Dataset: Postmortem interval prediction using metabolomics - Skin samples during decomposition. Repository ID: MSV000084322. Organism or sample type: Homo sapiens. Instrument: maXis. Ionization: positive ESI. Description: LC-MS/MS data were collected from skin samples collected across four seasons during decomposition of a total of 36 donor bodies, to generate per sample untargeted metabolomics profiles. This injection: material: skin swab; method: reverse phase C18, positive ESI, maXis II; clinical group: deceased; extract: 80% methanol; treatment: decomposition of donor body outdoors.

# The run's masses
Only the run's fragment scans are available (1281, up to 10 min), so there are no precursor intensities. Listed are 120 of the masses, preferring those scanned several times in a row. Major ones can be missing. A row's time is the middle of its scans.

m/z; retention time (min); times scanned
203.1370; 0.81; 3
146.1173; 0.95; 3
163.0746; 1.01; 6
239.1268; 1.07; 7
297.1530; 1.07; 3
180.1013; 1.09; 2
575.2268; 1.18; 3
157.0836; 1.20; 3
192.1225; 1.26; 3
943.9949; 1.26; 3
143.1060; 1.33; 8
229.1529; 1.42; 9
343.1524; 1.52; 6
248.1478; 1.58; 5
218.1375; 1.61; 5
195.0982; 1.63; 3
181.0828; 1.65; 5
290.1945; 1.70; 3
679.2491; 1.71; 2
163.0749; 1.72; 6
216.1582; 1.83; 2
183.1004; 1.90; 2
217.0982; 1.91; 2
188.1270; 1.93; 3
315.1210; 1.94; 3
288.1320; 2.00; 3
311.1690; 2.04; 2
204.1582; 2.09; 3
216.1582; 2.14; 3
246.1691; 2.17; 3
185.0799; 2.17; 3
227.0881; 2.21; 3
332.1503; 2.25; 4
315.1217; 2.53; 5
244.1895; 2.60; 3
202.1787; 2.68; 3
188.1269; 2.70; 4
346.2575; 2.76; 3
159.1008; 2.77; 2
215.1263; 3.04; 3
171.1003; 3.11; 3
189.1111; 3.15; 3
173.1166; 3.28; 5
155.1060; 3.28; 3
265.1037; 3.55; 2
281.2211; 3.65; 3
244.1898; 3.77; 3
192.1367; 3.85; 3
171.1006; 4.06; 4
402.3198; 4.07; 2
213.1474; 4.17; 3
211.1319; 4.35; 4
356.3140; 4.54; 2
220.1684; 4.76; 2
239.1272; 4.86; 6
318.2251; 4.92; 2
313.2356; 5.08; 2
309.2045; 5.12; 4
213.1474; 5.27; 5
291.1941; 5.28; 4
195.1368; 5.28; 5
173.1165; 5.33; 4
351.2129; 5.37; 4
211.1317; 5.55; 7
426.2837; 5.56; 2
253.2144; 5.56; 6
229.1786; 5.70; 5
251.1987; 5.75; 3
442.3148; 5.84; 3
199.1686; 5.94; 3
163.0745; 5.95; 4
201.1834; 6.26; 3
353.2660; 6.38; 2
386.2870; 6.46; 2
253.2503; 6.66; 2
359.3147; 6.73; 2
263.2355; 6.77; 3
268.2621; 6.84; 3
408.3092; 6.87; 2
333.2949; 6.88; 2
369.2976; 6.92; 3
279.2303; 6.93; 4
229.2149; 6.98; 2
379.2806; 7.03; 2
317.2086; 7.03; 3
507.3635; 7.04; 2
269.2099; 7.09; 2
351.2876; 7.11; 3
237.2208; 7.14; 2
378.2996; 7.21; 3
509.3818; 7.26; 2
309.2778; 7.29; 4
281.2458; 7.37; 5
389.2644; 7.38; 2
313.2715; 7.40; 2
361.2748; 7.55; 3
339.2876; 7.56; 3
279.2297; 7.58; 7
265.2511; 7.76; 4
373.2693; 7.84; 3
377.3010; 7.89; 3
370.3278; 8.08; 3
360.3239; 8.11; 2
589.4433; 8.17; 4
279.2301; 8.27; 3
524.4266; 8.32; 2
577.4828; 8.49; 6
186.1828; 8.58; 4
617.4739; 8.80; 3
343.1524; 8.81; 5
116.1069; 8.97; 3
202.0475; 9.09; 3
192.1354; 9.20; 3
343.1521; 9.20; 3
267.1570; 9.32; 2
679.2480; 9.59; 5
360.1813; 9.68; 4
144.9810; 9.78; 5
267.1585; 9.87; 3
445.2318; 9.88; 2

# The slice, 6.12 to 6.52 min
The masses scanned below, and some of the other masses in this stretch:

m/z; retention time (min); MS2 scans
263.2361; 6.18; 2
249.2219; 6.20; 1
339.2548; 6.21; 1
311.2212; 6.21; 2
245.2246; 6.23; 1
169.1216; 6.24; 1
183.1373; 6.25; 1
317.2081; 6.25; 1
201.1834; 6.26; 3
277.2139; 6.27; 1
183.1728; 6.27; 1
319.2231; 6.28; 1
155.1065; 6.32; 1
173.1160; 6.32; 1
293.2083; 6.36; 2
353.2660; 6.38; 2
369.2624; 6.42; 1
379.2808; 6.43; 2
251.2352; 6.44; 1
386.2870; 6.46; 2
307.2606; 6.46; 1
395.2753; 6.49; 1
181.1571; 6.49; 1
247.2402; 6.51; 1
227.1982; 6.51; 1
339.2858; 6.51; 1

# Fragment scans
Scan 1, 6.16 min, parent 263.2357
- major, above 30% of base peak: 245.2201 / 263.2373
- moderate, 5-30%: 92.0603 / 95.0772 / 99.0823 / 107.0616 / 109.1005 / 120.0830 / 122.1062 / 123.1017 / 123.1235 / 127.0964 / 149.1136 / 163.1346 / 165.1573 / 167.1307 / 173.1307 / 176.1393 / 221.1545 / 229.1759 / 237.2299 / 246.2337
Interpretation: The ion is C18H31O+. This scan alone may not settle the call.

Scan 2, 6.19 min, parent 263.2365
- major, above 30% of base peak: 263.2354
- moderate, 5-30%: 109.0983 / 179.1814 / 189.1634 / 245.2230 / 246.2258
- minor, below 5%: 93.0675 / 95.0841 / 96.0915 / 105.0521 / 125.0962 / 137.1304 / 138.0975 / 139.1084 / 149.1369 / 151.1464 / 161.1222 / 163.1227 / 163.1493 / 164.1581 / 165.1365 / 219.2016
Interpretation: Best ion formula, uncertain: C18H31O+.

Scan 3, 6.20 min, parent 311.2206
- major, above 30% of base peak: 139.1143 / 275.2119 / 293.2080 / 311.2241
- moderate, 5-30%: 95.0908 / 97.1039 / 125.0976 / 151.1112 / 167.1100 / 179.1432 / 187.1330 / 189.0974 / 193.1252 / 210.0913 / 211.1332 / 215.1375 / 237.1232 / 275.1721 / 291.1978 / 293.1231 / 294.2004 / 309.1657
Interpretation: Best ion formula, uncertain: C18H31O4+. This scan alone may not settle the call. Much of the strong signal is not assigned to this ion.

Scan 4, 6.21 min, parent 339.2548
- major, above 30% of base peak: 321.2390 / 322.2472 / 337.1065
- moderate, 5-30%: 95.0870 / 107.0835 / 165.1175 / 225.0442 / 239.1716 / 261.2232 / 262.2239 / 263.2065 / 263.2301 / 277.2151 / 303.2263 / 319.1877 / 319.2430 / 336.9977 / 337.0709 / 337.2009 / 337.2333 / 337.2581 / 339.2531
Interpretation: Best ion formula, uncertain: C20H35O4+. This scan alone may not settle the call. Much of the strong signal is not assigned to this ion.

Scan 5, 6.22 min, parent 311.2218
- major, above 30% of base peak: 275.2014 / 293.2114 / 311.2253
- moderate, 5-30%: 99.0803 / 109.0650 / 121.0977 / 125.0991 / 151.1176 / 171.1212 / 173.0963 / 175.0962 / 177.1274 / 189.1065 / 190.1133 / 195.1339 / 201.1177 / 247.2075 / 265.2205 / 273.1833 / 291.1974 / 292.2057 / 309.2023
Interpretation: Best ion formula, uncertain: C18H31O4+.

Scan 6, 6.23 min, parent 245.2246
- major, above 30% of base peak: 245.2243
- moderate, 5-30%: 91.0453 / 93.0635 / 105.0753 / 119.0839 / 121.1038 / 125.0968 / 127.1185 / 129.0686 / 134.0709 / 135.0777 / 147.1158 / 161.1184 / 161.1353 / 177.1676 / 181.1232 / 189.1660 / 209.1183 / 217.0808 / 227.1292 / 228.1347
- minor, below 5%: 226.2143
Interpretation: Best ion formula, uncertain: C18H29+. This scan alone may not settle the call.

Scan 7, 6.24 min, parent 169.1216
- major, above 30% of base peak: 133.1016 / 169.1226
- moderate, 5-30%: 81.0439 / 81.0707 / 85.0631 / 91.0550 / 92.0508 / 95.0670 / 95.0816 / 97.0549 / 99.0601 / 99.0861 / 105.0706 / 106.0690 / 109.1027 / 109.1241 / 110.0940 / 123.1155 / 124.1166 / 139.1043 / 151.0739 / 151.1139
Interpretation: Ion C10H17O2+, likely [M+H]+ of C10H16O2; structure open. (p = 0.84).
Annotated peaks:
  m/z 169.1226 C10H17O2+ (precursor)
  m/z 133.1016 C10H13+ (2 H2O lost)
  m/z 123.1155 C9H15+ (CH2O2 lost)
  m/z 109.1027 C8H13+ (C2H4O2 lost)
  m/z 105.0706 C8H9+
  m/z 91.0550 C7H7+
  m/z 85.0631 C5H9O+ (C5H8O lost)
  m/z 81.0707 C6H9+ (C4H8O2 lost)
Possible structures for C10H16O2 [M+H]+ (probability):
  jasmolactone, CC=CCCC1CCCC(=O)O1 0.07
  UNII-X12NB2ST6R, CCC=CCCC1CCC(=O)O1 0.04
  other 0.89

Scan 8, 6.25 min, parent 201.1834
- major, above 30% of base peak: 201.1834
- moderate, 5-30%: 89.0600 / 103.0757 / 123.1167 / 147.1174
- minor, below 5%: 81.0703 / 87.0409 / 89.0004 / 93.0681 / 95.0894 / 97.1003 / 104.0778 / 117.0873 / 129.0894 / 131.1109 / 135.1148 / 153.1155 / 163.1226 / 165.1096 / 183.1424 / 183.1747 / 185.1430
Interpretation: Best ion formula, uncertain: C12H25O2+.

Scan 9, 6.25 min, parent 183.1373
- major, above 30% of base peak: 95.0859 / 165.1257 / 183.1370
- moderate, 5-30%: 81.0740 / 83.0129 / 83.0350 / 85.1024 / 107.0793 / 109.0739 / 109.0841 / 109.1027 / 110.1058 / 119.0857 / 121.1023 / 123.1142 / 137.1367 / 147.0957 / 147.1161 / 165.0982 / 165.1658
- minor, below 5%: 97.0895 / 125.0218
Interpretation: Ion C11H19O2+, likely [M+H]+ of C11H18O2; structure open. (p = 0.90). Class: Lactones.
Annotated peaks:
  m/z 183.1370 C11H19O2+ (precursor)
  m/z 165.1257 C11H17O+ (H2O lost)
  m/z 147.1161 C11H15+ (2 H2O lost)
  m/z 121.1023 C9H13+ (C2H6O2 lost)
  m/z 119.0857 C9H11+
  m/z 109.1027 C8H13+ (C3H6O2 lost)
  m/z 95.0859 C7H11+ (C4H8O2 lost)
  m/z 85.1024 C6H13+ (C5H6O2 lost)
  m/z 83.0129 C4H3O2+
Possible structures for C11H18O2 [M+H]+ (probability):
  6-(3-hexenyl)tetrahydro-2H-pyran-2-one, CCC=CCCC1CCCC(=O)O1 0.24
  5-(but-3-en-1-yl)-3-propyldihydrofuran-2(3H)-one, C=CCCC1CC(CCC)C(=O)O1 0.11
  5-[(E)-hept-4-enyl]oxolan-2-one, CCC=CCCCC1CCC(=O)O1 0.08
  4-Hydroxy-4-methyl-7-decenoic acid gamma-lactone, CCC=CCCC1(C)CCC(=O)O1 0.05
  other 0.52

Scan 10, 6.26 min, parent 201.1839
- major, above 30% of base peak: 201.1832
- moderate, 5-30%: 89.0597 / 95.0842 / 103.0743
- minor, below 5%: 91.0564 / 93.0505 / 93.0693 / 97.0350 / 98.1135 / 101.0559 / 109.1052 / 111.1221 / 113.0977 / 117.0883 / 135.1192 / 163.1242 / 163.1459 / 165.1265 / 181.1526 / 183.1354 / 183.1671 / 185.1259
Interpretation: Ion C12H25O2+, likely [M+H]+ of C12H24O2; structure open.

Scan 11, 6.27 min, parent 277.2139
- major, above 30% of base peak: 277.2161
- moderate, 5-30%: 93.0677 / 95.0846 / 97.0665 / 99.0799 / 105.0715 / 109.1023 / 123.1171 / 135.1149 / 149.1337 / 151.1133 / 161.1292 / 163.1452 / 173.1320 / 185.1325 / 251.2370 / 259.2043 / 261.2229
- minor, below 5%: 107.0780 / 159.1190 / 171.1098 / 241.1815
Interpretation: Best ion formula, uncertain: C18H29O2+.

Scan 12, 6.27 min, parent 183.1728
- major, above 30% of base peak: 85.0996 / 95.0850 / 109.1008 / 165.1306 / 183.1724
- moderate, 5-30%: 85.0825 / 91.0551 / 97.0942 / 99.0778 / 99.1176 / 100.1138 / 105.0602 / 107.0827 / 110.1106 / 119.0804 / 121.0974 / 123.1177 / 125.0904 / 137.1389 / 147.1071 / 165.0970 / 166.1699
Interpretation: Ion C12H23O+, likely [M+H]+ of C12H22O; structure open. (p = 0.76).
Annotated peaks:
  m/z 183.1724 C12H23O+ (precursor)
  m/z 123.1177 C9H15+ (C3H8O lost)
  m/z 109.1008 C8H13+ (C4H10O lost)
  m/z 99.1176 C7H15+ (C5H8O lost)
  m/z 95.0850 C7H11+ (C5H12O lost)
  m/z 85.0996 C6H13+ (C6H10O lost)
Possible structures for C12H22O [M+H]+ (probability):
  Geosmin, CC1CCCC2(C)CCCCC12O 0.39
  other 0.61

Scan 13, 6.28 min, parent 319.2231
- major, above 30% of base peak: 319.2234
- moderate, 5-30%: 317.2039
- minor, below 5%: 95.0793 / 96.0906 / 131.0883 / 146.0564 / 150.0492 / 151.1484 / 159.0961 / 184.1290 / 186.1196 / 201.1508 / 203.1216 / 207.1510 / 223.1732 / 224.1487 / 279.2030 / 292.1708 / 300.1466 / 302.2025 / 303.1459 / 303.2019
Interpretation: The ion is C18H32NaO3+. Another ion of the same compound would help confirm this.

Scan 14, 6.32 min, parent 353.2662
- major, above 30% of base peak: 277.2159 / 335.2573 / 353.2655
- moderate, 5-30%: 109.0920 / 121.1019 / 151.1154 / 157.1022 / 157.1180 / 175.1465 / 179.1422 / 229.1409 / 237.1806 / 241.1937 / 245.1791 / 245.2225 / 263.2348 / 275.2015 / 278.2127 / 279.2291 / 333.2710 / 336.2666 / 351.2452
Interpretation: Best ion formula, uncertain: C21H37O4+. (p = 0.70).
Annotated peaks:
  m/z 353.2655 C21H37O4+ (precursor)
  m/z 335.2573 C21H35O3+ (H2O lost)
  m/z 279.2291 C18H31O2+ (C3H6O2 lost)
  m/z 277.2159 C18H29O2+ (C3H8O2 lost)
  m/z 275.2015 C18H27O2+
  m/z 263.2348 C18H31O+ (C3H6O3 lost)
  m/z 241.1937 C18H25+
  m/z 179.1422 C12H19O+
  m/z 175.1465 C13H19+
  m/z 157.1022 C12H13+
  m/z 121.1019 C9H13+

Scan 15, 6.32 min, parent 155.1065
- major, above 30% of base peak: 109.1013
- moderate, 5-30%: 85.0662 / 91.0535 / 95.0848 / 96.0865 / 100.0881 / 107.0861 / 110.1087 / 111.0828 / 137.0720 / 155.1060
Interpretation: Ion C9H15O2+, likely [M+H]+ of C9H14O2; structure open. This scan alone may not settle the call. (p = 0.72).
Annotated peaks:
  m/z 155.1060 C9H15O2+ (precursor)
  m/z 109.1013 C8H13+ (CH2O2 lost)
  m/z 107.0861 C8H11+ (CH4O2 lost)
  m/z 95.0848 C7H11+ (C2H4O2 lost)
  m/z 91.0535 C7H7+
  m/z 85.0662 C5H9O+ (C4H6O lost)

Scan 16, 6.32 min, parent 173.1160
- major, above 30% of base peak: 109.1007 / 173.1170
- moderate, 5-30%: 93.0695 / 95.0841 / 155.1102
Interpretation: Ion C9H17O3+, likely [M+H]+ of C9H16O3; structure open. (p = 0.98).
Annotated peaks:
  m/z 173.1170 C9H17O3+ (precursor)
  m/z 109.1007 C8H13+ (CH2O2 + H2O lost)
  m/z 95.0841 C7H11+ (C2H6O3 lost)
  m/z 93.0695 C7H9+
Possible structures for C9H16O3 [M+H]+ (probability):
  Hexacyclonate, O=C(O)CC1(CO)CCCCC1 0.30
  3-hydroxy-2,2,3-trimethylcyclopentane-1-carboxylic acid, CC1(O)CCC(C(=O)O)C1(C)C 0.08
  4-hydroxy-2,2-dimethylcyclohexane-1-carboxylic acid, CC1(C)CC(O)CCC1C(=O)O 0.04
  other 0.58

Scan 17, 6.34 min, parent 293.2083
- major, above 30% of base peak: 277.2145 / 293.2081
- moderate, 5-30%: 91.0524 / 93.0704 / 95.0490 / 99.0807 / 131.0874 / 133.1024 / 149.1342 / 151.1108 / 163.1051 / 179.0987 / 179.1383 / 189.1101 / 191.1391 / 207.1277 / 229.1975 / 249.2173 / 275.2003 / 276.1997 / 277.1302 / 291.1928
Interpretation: Best ion formula, uncertain: C18H29O3+.

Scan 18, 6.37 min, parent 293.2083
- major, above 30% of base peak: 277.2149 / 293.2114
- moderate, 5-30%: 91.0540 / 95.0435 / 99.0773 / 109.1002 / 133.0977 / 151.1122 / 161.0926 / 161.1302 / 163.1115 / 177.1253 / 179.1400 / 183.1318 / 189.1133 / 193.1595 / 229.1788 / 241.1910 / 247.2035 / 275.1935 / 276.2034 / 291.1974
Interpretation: Best ion formula, uncertain: C18H29O3+. This scan alone may not settle the call.

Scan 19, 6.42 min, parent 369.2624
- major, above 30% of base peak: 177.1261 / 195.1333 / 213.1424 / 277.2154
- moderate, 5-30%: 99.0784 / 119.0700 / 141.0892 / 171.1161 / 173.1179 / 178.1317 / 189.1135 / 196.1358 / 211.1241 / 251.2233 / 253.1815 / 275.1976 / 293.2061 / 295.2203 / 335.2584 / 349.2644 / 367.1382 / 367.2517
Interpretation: Best ion formula, uncertain: C21H37O5+.

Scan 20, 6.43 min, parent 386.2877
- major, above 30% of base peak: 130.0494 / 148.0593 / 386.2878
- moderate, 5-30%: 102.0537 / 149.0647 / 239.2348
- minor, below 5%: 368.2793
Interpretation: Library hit: C(=O)(O)CCC(NC(=O)CCCCCCCCCCCCCCC)C(=O)O; C21H39NO5; [M+H]+. The spectrum does not place double bonds or branches.
Annotated peaks:
  m/z 386.2878 C21H40NO5+ (precursor)
  m/z 239.2348 C16H31O+
  m/z 148.0593 C5H10NO4+
  m/z 130.0494 C5H8NO3+
  m/z 102.0537 C4H8NO2+

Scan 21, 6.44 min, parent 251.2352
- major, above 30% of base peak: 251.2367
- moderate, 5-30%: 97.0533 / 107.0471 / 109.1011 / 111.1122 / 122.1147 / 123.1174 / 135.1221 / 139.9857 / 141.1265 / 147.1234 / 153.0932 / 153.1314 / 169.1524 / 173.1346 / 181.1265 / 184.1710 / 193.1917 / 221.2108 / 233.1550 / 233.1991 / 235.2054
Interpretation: Best ion formula, uncertain: C17H31O+. This scan alone may not settle the call.

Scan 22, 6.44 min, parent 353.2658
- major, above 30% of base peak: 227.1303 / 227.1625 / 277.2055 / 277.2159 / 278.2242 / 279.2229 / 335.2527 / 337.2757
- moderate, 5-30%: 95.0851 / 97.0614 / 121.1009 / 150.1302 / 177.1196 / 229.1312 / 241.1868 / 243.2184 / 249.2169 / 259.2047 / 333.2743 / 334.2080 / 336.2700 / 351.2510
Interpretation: Best ion formula, uncertain: C21H37O4+. This scan alone may not settle the call.

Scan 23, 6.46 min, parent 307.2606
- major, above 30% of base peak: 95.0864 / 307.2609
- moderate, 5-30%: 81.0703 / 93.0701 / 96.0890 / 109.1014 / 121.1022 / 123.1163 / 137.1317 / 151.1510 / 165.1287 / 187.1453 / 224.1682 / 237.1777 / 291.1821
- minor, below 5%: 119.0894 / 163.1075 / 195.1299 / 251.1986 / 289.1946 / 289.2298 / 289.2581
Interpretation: The ion is C20H35O2+. (p = 0.93).
Annotated peaks:
  m/z 251.1986 C16H27O2+ (C4H8 lost)
  m/z 165.1287 C11H17O+
  m/z 137.1317 C10H17+
  m/z 123.1163 C9H15+
  m/z 121.1022 C9H13+
  m/z 109.1014 C8H13+
  m/z 95.0864 C7H11+
  m/z 93.0701 C7H9+
  m/z 81.0703 C6H9+

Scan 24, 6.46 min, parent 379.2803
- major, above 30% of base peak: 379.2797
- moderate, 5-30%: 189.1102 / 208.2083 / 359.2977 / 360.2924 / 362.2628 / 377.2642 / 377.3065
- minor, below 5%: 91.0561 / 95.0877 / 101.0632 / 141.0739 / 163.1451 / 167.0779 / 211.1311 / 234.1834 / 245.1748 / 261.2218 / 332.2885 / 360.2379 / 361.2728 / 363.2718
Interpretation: Losses from the precursor: H2O to 361.2728.

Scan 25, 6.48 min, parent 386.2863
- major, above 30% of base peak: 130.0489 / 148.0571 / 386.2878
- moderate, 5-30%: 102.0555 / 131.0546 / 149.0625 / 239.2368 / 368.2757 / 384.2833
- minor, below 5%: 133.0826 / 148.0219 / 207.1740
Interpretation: The ion is C21H40NO5+. This scan alone may not settle the call.

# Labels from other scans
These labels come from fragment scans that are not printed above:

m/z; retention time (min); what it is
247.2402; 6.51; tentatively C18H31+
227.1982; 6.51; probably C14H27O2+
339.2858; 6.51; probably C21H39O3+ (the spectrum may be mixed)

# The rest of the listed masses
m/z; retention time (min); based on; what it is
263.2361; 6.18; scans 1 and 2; probably C18H31O+
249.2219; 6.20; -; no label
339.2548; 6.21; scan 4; tentatively C20H35O4+ (the spectrum may be mixed)
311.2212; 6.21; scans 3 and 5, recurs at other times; tentatively C18H31O4+ (the spectrum may be mixed) (perhaps background, or a peak's tail)
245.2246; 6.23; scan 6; tentatively C18H29+
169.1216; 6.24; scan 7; probably C10H16O2 [M+H]+
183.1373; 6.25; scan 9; probably C11H18O2 [M+H]+
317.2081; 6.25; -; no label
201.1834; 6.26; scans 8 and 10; probably C12H24O2 [M+H]+
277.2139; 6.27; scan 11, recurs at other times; tentatively C18H29O2+ (perhaps background, or a peak's tail)
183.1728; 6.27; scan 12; probably C12H22O [M+H]+
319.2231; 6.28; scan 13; probably C18H32NaO3+
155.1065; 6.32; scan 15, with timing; probably [M+H-H2O]+ of the molecule that gives 173.1160 (C9H16O3)
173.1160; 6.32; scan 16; probably C9H16O3 [M+H]+
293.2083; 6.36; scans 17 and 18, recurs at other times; tentatively C18H29O3+ (perhaps background, or a peak's tail)
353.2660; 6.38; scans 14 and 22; tentatively C21H37O4+
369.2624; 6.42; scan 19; tentatively C21H37O5+
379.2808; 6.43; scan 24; no label
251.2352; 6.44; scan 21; tentatively C17H31O+
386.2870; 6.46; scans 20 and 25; putatively CCCCCCCCCCCCCCCC(=O)NC(CCC(=O)O)C(=O)O or an isomer, C21H39NO5 [M+H]+
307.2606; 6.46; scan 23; C20H35O2+
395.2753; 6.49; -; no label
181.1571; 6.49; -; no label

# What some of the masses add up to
- At 6.32 min, 2 masses probably come from one molecule, C9H16O3: 173.1160 [M+H]+ and 155.1065 [M+H-H2O]+.